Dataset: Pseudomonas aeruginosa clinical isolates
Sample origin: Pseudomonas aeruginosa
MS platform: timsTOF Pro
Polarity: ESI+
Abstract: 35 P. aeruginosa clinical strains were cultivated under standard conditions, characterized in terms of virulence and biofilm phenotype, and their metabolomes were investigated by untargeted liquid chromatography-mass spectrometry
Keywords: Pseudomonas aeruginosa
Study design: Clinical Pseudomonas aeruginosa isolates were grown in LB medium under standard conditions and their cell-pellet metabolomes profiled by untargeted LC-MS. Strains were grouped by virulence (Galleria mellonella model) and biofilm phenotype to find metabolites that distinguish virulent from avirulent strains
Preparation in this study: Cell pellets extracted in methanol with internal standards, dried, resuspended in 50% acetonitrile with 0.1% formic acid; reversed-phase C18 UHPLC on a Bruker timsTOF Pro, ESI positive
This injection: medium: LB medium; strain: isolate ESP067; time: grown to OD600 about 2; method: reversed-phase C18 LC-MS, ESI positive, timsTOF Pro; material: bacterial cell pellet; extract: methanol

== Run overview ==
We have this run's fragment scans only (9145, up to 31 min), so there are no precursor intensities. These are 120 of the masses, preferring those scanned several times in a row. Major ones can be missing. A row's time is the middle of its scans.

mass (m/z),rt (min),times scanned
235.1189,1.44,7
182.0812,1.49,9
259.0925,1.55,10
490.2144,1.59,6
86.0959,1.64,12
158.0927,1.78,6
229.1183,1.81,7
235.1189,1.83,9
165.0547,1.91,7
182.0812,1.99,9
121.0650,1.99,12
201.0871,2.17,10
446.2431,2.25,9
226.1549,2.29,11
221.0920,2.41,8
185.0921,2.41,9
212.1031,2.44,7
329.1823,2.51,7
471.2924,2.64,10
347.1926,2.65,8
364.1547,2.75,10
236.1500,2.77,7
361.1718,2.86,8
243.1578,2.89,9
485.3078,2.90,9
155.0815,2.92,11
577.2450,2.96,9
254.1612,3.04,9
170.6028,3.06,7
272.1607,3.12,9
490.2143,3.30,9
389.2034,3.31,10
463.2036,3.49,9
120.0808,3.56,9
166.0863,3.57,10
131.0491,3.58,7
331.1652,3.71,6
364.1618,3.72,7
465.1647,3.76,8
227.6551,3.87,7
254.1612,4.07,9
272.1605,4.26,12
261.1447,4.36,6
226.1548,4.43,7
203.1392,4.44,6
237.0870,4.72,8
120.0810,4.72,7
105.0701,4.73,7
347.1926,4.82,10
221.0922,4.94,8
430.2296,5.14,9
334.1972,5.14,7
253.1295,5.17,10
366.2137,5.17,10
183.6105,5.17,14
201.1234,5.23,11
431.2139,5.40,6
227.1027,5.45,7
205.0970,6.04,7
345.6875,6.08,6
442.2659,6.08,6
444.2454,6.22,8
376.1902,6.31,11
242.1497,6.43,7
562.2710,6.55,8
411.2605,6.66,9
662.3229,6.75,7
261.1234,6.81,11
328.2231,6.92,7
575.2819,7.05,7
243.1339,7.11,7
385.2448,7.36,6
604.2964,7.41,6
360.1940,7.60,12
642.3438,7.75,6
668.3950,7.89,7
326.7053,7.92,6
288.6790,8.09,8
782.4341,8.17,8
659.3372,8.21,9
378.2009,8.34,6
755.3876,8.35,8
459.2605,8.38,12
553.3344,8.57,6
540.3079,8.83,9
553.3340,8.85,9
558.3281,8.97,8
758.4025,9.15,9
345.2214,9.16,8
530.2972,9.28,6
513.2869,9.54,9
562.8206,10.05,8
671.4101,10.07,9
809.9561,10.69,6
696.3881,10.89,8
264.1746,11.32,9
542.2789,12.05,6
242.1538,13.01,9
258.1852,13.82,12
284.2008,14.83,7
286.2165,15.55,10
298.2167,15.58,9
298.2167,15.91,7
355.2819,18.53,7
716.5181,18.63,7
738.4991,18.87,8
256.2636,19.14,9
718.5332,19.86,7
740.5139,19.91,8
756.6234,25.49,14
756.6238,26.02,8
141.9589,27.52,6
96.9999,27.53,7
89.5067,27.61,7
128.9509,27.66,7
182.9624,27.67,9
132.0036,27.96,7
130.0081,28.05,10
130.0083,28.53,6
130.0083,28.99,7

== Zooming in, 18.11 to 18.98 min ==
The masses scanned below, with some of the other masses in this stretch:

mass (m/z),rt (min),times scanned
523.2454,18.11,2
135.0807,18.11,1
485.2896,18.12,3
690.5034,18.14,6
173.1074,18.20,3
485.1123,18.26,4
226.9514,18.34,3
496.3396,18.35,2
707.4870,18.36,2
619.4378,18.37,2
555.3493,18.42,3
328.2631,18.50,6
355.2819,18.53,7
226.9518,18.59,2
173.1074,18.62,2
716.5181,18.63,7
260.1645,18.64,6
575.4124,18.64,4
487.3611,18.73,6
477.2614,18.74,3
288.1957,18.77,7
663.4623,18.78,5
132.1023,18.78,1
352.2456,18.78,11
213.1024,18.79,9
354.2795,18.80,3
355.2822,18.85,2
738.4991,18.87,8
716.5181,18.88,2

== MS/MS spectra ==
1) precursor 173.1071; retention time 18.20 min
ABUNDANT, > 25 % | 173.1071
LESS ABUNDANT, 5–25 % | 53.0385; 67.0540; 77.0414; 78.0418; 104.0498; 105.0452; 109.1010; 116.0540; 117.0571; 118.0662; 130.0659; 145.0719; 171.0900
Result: Ion formula C11H13N2+; adduct and structure open.
Fragment ions:
  173.1071 = precursor
  130.0659 = C9H8N+
  117.0571 = C8H7N+•
  105.0452 = C6H5N2+
  104.0498 = C7H6N+
  67.0540 = C5H7+
  53.0385 = C4H5+

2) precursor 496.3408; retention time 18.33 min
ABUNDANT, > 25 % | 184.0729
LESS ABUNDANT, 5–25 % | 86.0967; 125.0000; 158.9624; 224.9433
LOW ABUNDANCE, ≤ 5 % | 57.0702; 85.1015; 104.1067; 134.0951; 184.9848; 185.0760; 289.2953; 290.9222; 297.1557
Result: [M+H]+ of LPC 16:0, C24H50NO7P (rule-based lipid annotation).
Fragment ions:
  184.0729 = C5H15NO4P+
  125.0000 = C2H6O4P+
  86.0967 = C5H12N+

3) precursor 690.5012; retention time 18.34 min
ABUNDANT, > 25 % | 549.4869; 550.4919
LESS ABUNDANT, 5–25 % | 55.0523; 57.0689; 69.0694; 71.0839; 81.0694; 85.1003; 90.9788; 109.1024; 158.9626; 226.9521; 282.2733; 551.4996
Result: By mass alone: 81.0694 C6H9+, 69.0694 C5H9+.

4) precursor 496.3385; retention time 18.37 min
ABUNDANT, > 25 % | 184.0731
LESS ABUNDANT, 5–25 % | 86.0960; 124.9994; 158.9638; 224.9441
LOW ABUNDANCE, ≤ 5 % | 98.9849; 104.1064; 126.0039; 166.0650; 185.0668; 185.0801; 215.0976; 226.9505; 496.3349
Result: Level 3: LPC 16:0 | C24H50NO7P | [M+H]+.
Fragment ions:
  496.3349 = precursor
  184.0731 = C5H15NO4P+
  166.0650 = C12H8N+
  124.9994 = C2H6O4P+
  104.1064 = C5H14NO+
  86.0960 = C5H12N+

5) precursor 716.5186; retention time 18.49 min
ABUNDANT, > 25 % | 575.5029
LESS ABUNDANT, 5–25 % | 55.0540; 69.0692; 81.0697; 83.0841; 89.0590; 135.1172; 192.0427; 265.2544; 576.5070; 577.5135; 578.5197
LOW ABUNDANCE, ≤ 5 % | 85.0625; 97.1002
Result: Lipid: PE 34:2 (C39H74NO8P, [M+H]+).
Fragment ions:
  575.5029 = C37H67O4+
  192.0427 = C6H11NO4P+
  135.1172 = C10H15+
  81.0697 = C6H9+
  69.0692 = C5H9+
  55.0540 = C4H7+

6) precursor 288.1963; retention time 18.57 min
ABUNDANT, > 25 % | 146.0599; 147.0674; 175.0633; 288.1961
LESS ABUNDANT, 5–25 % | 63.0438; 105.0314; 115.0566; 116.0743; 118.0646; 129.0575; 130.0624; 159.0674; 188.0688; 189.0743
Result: Ion formula C18H26NO2+; adduct and structure open. Likely class: Quinolines and derivatives.
Fragment ions:
  288.1961 = precursor
  175.0633 = C10H9NO2+•
  159.0674 = C10H9NO+•
  147.0674 = C9H9NO+•
  146.0599 = C9H8NO+
  129.0575 = C9H7N+•
  118.0646 = C8H8N+
  63.0438 = C2H7O2+

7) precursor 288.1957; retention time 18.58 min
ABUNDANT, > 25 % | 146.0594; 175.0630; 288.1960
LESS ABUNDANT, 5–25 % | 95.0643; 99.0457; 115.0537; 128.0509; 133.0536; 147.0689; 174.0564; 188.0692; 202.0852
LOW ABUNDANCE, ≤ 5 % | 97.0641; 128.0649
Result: Ion formula C18H26NO2+; adduct and structure open.
Fragment ions:
  288.1960 = precursor
  175.0630 = C10H9NO2+•
  147.0689 = C9H9NO+•
  146.0594 = C9H8NO+
  115.0537 = C9H7+
  97.0641 = C6H9O+

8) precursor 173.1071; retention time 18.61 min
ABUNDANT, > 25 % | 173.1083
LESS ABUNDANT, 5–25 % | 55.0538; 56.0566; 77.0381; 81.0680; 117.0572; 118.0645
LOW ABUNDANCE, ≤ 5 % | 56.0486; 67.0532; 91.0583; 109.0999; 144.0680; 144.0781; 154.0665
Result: Ion formula C11H13N2+; adduct and structure open.
Fragment ions:
  173.1083 = precursor
  144.0680 = C9H8N2+•
  118.0645 = C8H8N+
  117.0572 = C8H7N+•
  77.0381 = C6H5+
  56.0486 = C3H6N+
  55.0538 = C4H7+

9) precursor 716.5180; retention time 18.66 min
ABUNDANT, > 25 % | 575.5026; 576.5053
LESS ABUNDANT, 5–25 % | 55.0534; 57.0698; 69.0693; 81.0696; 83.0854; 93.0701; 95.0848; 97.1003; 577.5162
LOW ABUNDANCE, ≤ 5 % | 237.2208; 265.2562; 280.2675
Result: Ion formula C39H75NO8P+; adduct and structure open.
Fragment ions:
  575.5026 = C37H67O4+
  237.2208 = C16H29O+
  97.1003 = C7H13+
  95.0848 = C7H11+
  93.0701 = C7H9+
  83.0854 = C6H11+
  81.0696 = C6H9+
  69.0693 = C5H9+
  57.0698 = C4H9+
  55.0534 = C4H7+

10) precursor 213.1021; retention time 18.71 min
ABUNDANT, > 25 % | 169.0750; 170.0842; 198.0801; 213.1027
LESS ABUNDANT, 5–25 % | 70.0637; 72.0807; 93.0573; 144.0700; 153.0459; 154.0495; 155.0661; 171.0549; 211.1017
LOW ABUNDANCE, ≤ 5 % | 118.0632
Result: C13H13N2O+; most likely C13H12N2O as [M+H]+. No structure assigned.

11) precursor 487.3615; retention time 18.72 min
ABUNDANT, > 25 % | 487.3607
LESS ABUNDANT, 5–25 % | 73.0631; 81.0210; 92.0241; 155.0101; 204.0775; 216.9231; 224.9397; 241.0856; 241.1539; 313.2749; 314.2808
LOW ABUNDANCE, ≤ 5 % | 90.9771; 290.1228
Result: By mass alone: 92.0241 C4H2N3+.

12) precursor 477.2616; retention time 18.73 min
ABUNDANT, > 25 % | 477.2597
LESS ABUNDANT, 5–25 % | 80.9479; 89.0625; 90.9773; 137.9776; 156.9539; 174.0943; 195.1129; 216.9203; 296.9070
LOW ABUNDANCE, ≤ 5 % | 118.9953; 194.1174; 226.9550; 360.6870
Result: Best ion formula, uncertain: C28H38NaO5+. This ion alone may not settle the call.

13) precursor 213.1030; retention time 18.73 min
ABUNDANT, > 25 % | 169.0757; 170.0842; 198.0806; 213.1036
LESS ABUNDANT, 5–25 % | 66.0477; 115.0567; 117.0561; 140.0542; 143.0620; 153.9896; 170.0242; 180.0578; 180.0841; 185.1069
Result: C13H13N2O+; most likely C13H12N2O as [M+H]+. No structure assigned.

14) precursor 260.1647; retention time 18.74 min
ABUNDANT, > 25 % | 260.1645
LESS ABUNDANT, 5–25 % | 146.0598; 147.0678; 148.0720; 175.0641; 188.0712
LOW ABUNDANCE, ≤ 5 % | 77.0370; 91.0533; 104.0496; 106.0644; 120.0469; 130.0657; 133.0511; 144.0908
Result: C16H22NO2+; most likely C16H21NO2 as [M+H]+. No structure assigned. A better scan would help confirm this.
Chance of each structure for C16H21NO2 [M+H]+:
  2-heptyl-3-hydroxy-4(1H)-Quinolone, CCCCCCCc1nc2ccccc2c(O)c1O, p=0.47
  something else, p=0.53
Fragment ions:
  260.1645 = precursor
  188.0712 = C11H10NO2+
  147.0678 = C9H9NO+•
  146.0598 = C9H8NO+
  130.0657 = C9H8N+
  106.0644 = C7H8N+
  104.0496 = C7H6N+
  91.0533 = C7H7+

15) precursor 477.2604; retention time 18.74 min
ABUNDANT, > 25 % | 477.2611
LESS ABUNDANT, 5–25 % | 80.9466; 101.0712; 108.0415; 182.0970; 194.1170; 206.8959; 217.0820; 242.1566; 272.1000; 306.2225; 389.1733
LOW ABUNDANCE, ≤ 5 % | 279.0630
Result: Best ion formula, uncertain: C28H38NaO5+. This ion alone may not settle the call.

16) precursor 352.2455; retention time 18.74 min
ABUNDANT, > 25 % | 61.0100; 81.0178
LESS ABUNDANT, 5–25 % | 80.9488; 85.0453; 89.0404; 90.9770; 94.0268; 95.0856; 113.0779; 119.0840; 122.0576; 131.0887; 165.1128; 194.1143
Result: Best ion formula, uncertain: C18H35NNaO4+.
Fragment ions:
  194.1143 = C9H17NNaO2+
  165.1128 = C7H17O4+
  122.0576 = C5H9NNaO+
  95.0856 = C7H11+
  94.0268 = C3H5NNaO+

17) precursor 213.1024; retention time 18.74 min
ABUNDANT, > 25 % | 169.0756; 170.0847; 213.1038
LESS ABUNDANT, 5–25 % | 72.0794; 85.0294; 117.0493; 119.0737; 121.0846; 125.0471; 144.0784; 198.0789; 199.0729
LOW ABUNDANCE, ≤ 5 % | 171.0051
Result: [M+H]+ of C13H12N2O, probably Harmine, COc1ccc2c(c1)[nH]c1c(C)nccc12.
Chance of each structure for C13H12N2O [M+H]+:
  Harmine, COc1ccc2c(c1)[nH]c1c(C)nccc12, p=0.83
  something else, p=0.17
Fragment ions:
  213.1038 = precursor
  198.0789 = C12H10N2O+•
  170.0847 = C11H10N2+•
  169.0756 = C11H9N2+
  119.0737 = C8H9N+•

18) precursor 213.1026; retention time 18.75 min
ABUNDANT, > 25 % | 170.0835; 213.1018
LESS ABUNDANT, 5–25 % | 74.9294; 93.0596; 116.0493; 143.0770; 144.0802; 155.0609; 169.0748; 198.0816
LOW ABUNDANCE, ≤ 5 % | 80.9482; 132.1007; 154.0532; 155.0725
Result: C13H13N2O+; most likely C13H12N2O as [M+H]+. No structure assigned. A better scan would help confirm this.
Chance of each structure for C13H12N2O [M+H]+:
  Harmine, COc1ccc2c(c1)[nH]c1c(C)nccc12, p=0.39
  6-Methoxyharman, COc1ccc2[nH]c3c(C)nccc3c2c1, p=0.08
  something else, p=0.53
Fragment ions:
  213.1018 = precursor
  170.0835 = C11H10N2+•
  155.0609 = C10H7N2+
  154.0532 = C10H6N2+•
  144.0802 = C10H10N+
  116.0493 = C8H6N+

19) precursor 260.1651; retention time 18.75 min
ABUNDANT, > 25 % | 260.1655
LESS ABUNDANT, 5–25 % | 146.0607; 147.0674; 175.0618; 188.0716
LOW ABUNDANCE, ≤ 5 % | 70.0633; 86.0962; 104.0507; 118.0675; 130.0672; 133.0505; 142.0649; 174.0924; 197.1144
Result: C16H22NO2+; most likely C16H21NO2 as [M+H]+. No structure assigned. A better scan would help confirm this.
Chance of each structure for C16H21NO2 [M+H]+:
  2-heptyl-3-hydroxy-4(1H)-Quinolone, CCCCCCCc1nc2ccccc2c(O)c1O, p=0.47
  something else, p=0.53
Fragment ions:
  260.1655 = precursor
  188.0716 = C11H10NO2+
  174.0924 = C11H12NO+
  147.0674 = C9H9NO+•
  146.0607 = C9H8NO+
  142.0649 = C10H8N+
  86.0962 = C5H12N+

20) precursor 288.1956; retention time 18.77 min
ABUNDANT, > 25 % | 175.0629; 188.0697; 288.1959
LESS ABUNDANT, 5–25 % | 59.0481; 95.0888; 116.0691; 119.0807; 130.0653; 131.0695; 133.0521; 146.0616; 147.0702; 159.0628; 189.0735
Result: Ion formula C18H26NO2+; adduct and structure open. A better scan would help confirm this.

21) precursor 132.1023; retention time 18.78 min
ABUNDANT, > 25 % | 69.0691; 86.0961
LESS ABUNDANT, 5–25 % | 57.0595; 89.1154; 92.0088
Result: C6H14NO2+; most likely C6H13NO2 as [M+H]+. No structure assigned. Likely class: Carboxylic acids and derivatives.
Chance of each structure for C6H13NO2 [M+H]+:
  Isoleucine, CCC(C)C(N)C(=O)O, p=0.48
  Leucine, CC(C)CC(N)C(=O)O, p=0.14
  Norleucine, CCCCC(N)C(=O)O, p=0.05
  something else, p=0.33
Fragment ions:
  86.0961 = C5H12N+
  69.0691 = C5H9+

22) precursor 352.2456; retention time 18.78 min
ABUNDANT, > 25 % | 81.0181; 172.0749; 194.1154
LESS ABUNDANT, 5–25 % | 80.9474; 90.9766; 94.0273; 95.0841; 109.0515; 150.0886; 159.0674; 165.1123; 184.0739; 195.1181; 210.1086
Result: C18H35NNaO4+; most likely C18H35NO4 as [M+Na]+. No structure assigned.
Chance of each structure for C18H35NO4 [M+Na]+:
  CCCCCCCCC1OOC(CCCCCCCC(N)=O)O1 (in silico), p=0.19
  something else, p=0.81
Fragment ions:
  194.1154 = C9H17NNaO2+
  165.1123 = C7H17O4+
  150.0886 = C7H13NNaO+
  94.0273 = C3H5NNaO+

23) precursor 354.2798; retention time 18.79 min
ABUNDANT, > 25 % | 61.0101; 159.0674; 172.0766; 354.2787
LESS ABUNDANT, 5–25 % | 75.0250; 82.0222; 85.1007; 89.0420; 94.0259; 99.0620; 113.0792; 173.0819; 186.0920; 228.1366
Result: C24H36NO+; most likely C24H35NO as [M+H]+. No structure assigned. A better scan would help confirm this.
Chance of each structure for C24H35NO [M+H]+:
  CCCCCCCCC=CCCCCCc1cc(=O)c2ccccc2[nH]1 (in silico), p=0.13
  something else, p=0.87
Fragment ions:
  354.2787 = precursor
  186.0920 = C12H12NO+
  172.0766 = C11H10NO+
  159.0674 = C10H9NO+•
  85.1007 = C6H13+

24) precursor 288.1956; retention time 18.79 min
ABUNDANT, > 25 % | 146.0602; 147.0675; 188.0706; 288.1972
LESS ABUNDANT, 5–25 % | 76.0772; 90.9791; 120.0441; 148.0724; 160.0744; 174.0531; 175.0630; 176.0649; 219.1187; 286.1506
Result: Ion formula C18H26NO2+; adduct and structure open. A better scan would help confirm this.
Fragment ions:
  288.1972 = precursor
  188.0706 = C11H10NO2+
  175.0630 = C10H9NO2+•
  147.0675 = C9H9NO+•
  146.0602 = C9H8NO+
  120.0441 = C7H6NO+

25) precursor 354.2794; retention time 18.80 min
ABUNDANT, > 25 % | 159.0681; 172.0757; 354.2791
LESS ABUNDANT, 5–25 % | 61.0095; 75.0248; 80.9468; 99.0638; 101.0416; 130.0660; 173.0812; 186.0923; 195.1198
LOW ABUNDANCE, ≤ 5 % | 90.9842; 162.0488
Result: C24H36NO+; most likely C24H35NO as [M+H]+. No structure assigned. Likely class: Quinolines and derivatives.
Chance of each structure for C24H35NO [M+H]+:
  CCCCCCCCC=CCCCCCc1cc(=O)c2ccccc2[nH]1 (in silico), p=0.14
  something else, p=0.86
Fragment ions:
  354.2791 = precursor
  186.0923 = C12H12NO+
  172.0757 = C11H10NO+
  159.0681 = C10H9NO+•
  130.0660 = C9H8N+

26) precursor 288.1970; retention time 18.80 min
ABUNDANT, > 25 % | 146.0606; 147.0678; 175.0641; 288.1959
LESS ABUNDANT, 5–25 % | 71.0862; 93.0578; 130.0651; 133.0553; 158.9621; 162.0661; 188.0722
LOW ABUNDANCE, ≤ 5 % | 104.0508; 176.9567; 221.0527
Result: Ion formula C18H26NO2+; adduct and structure open. A better scan would help confirm this.
Fragment ions:
  288.1959 = precursor
  147.0678 = C9H9NO+•
  146.0606 = C9H8NO+
  130.0651 = C9H8N+
  93.0578 = C6H7N+•
  71.0862 = C5H11+

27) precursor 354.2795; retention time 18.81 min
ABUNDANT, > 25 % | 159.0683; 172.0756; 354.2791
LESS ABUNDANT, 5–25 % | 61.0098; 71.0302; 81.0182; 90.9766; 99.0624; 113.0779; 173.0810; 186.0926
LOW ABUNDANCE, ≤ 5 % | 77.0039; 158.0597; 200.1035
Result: C24H36NO+; most likely C24H35NO as [M+H]+. No structure assigned. Likely class: Quinolines and derivatives.
Chance of each structure for C24H35NO [M+H]+:
  CCCCCCCCC=CCCCCCc1cc(=O)c2ccccc2[nH]1 (in silico), p=0.14
  something else, p=0.86
Fragment ions:
  354.2791 = precursor
  172.0756 = C11H10NO+
  159.0683 = C10H9NO+•

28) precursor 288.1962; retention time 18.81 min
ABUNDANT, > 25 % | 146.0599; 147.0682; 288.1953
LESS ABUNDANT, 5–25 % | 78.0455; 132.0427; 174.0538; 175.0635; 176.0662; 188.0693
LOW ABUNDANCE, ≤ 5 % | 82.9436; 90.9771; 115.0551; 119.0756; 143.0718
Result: Ion formula C18H26NO2+; adduct and structure open. A better scan would help confirm this.
Fragment ions:
  288.1953 = precursor
  175.0635 = C10H9NO2+•
  147.0682 = C9H9NO+•
  146.0599 = C9H8NO+
  115.0551 = C9H7+
  78.0455 = C6H6+•

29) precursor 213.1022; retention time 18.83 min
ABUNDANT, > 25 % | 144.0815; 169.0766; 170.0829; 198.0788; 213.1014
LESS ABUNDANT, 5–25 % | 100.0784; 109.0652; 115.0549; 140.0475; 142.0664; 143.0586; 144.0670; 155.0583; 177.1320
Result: Ion formula C13H13N2O+; adduct and structure open. A better scan would help confirm this.
Fragment ions:
  213.1014 = precursor
  198.0788 = C12H10N2O+•
  169.0766 = C11H9N2+
  144.0815 = C10H10N+
  115.0549 = C9H7+
  109.0652 = C7H9O+

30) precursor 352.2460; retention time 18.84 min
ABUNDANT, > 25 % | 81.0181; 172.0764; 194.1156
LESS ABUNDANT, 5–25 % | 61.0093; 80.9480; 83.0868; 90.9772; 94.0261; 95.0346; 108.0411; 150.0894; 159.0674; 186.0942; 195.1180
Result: C18H35NNaO4+; most likely C18H35NO4 as [M+Na]+. No structure assigned. A better scan would help confirm this.
Chance of each structure for C18H35NO4 [M+Na]+:
  CCCCCCCCC1OOC(CCCCCCCC(N)=O)O1 (in silico), p=0.14
  something else, p=0.86
Fragment ions:
  194.1156 = C9H17NNaO2+
  150.0894 = C7H13NNaO+
  108.0411 = C4H7NNaO+
  95.0346 = C2H7O4+
  94.0261 = C3H5NNaO+

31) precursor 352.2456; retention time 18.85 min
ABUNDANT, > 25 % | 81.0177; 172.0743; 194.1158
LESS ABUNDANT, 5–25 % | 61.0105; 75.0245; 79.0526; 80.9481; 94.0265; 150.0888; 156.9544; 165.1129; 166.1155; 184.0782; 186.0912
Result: C18H35NNaO4+; most likely C18H35NO4 as [M+Na]+. No structure assigned. A better scan would help confirm this.
Chance of each structure for C18H35NO4 [M+Na]+:
  CCCCCCCCC1OOC(CCCCCCCC(N)=O)O1 (in silico), p=0.14
  something else, p=0.86
Fragment ions:
  194.1158 = C9H17NNaO2+
  165.1129 = C7H17O4+
  150.0888 = C7H13NNaO+
  94.0265 = C3H5NNaO+

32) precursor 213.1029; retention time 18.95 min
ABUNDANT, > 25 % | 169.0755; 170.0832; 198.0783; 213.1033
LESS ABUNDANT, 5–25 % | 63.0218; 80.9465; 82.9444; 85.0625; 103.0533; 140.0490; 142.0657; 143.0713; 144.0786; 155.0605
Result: Level 3: C13H12N2O | [M+H]+ | Harmine or isomer | c1cc(OC)cc2[nH]c3c(C)nccc3c12.
Fragment ions:
  213.1033 = precursor
  198.0783 = C12H10N2O+•
  170.0832 = C11H10N2+•
  169.0755 = C11H9N2+
  155.0605 = C10H7N2+
  142.0657 = C10H8N+

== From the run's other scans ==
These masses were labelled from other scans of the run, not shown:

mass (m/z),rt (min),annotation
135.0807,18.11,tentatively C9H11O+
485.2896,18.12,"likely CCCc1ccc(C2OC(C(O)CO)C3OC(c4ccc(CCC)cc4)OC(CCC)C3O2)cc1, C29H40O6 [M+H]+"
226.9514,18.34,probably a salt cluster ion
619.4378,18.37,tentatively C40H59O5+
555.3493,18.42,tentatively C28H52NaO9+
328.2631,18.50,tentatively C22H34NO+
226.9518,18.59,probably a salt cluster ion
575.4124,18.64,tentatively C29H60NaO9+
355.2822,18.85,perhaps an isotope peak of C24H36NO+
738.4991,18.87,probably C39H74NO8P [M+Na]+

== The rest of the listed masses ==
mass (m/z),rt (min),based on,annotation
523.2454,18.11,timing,probably [M+K]+ of the molecule that gives 485.2896 (C29H40O6)
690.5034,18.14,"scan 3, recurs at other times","unknown (perhaps background, or a peak's tail)"
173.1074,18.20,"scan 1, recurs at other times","C11H13N2+ (perhaps background, or a peak's tail)"
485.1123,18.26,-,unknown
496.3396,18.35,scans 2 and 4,"LPC 16:0, C24H50NO7P [M+H]+"
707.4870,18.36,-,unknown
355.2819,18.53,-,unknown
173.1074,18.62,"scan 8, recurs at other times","C11H13N2+ (perhaps background, or a peak's tail)"
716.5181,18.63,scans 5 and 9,"PE 34:2, C39H74NO8P [M+H]+"
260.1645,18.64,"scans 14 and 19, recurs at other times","probably C16H21NO2 [M+H]+ (perhaps background, or a peak's tail)"
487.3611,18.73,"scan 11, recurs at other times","unknown (perhaps background, or a peak's tail)"
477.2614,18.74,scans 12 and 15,tentatively C28H38NaO5+
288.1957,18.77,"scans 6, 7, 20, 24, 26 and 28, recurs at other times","C18H26NO2+ (perhaps background, or a peak's tail)"
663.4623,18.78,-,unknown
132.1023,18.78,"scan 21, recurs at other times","probably C6H13NO2 [M+H]+ (perhaps background, or a peak's tail)"
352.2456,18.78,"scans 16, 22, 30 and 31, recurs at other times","probably C18H35NO4 [M+Na]+ (perhaps background, or a peak's tail)"
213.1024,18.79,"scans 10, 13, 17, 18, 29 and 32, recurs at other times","likely Harmine, C13H12N2O [M+H]+ (perhaps background, or a peak's tail)"
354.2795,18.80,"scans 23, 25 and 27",probably C24H35NO [M+H]+
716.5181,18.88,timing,probably [M+H]+ of the molecule that gives 738.4991 (C39H74NO8P)

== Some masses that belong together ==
- At 18.12 min, 2 masses probably come from one molecule, likely CCCc1ccc(C2OC(C(O)CO)C3OC(c4ccc(CCC)cc4)OC(CCC)C3O2)cc1 (C29H40O6): 485.2896 [M+H]+ and 523.2454 [M+K]+.
- At 18.87 min, 2 masses probably come from one molecule, C39H74NO8P: 738.4991 [M+Na]+ and 716.5181 [M+H]+.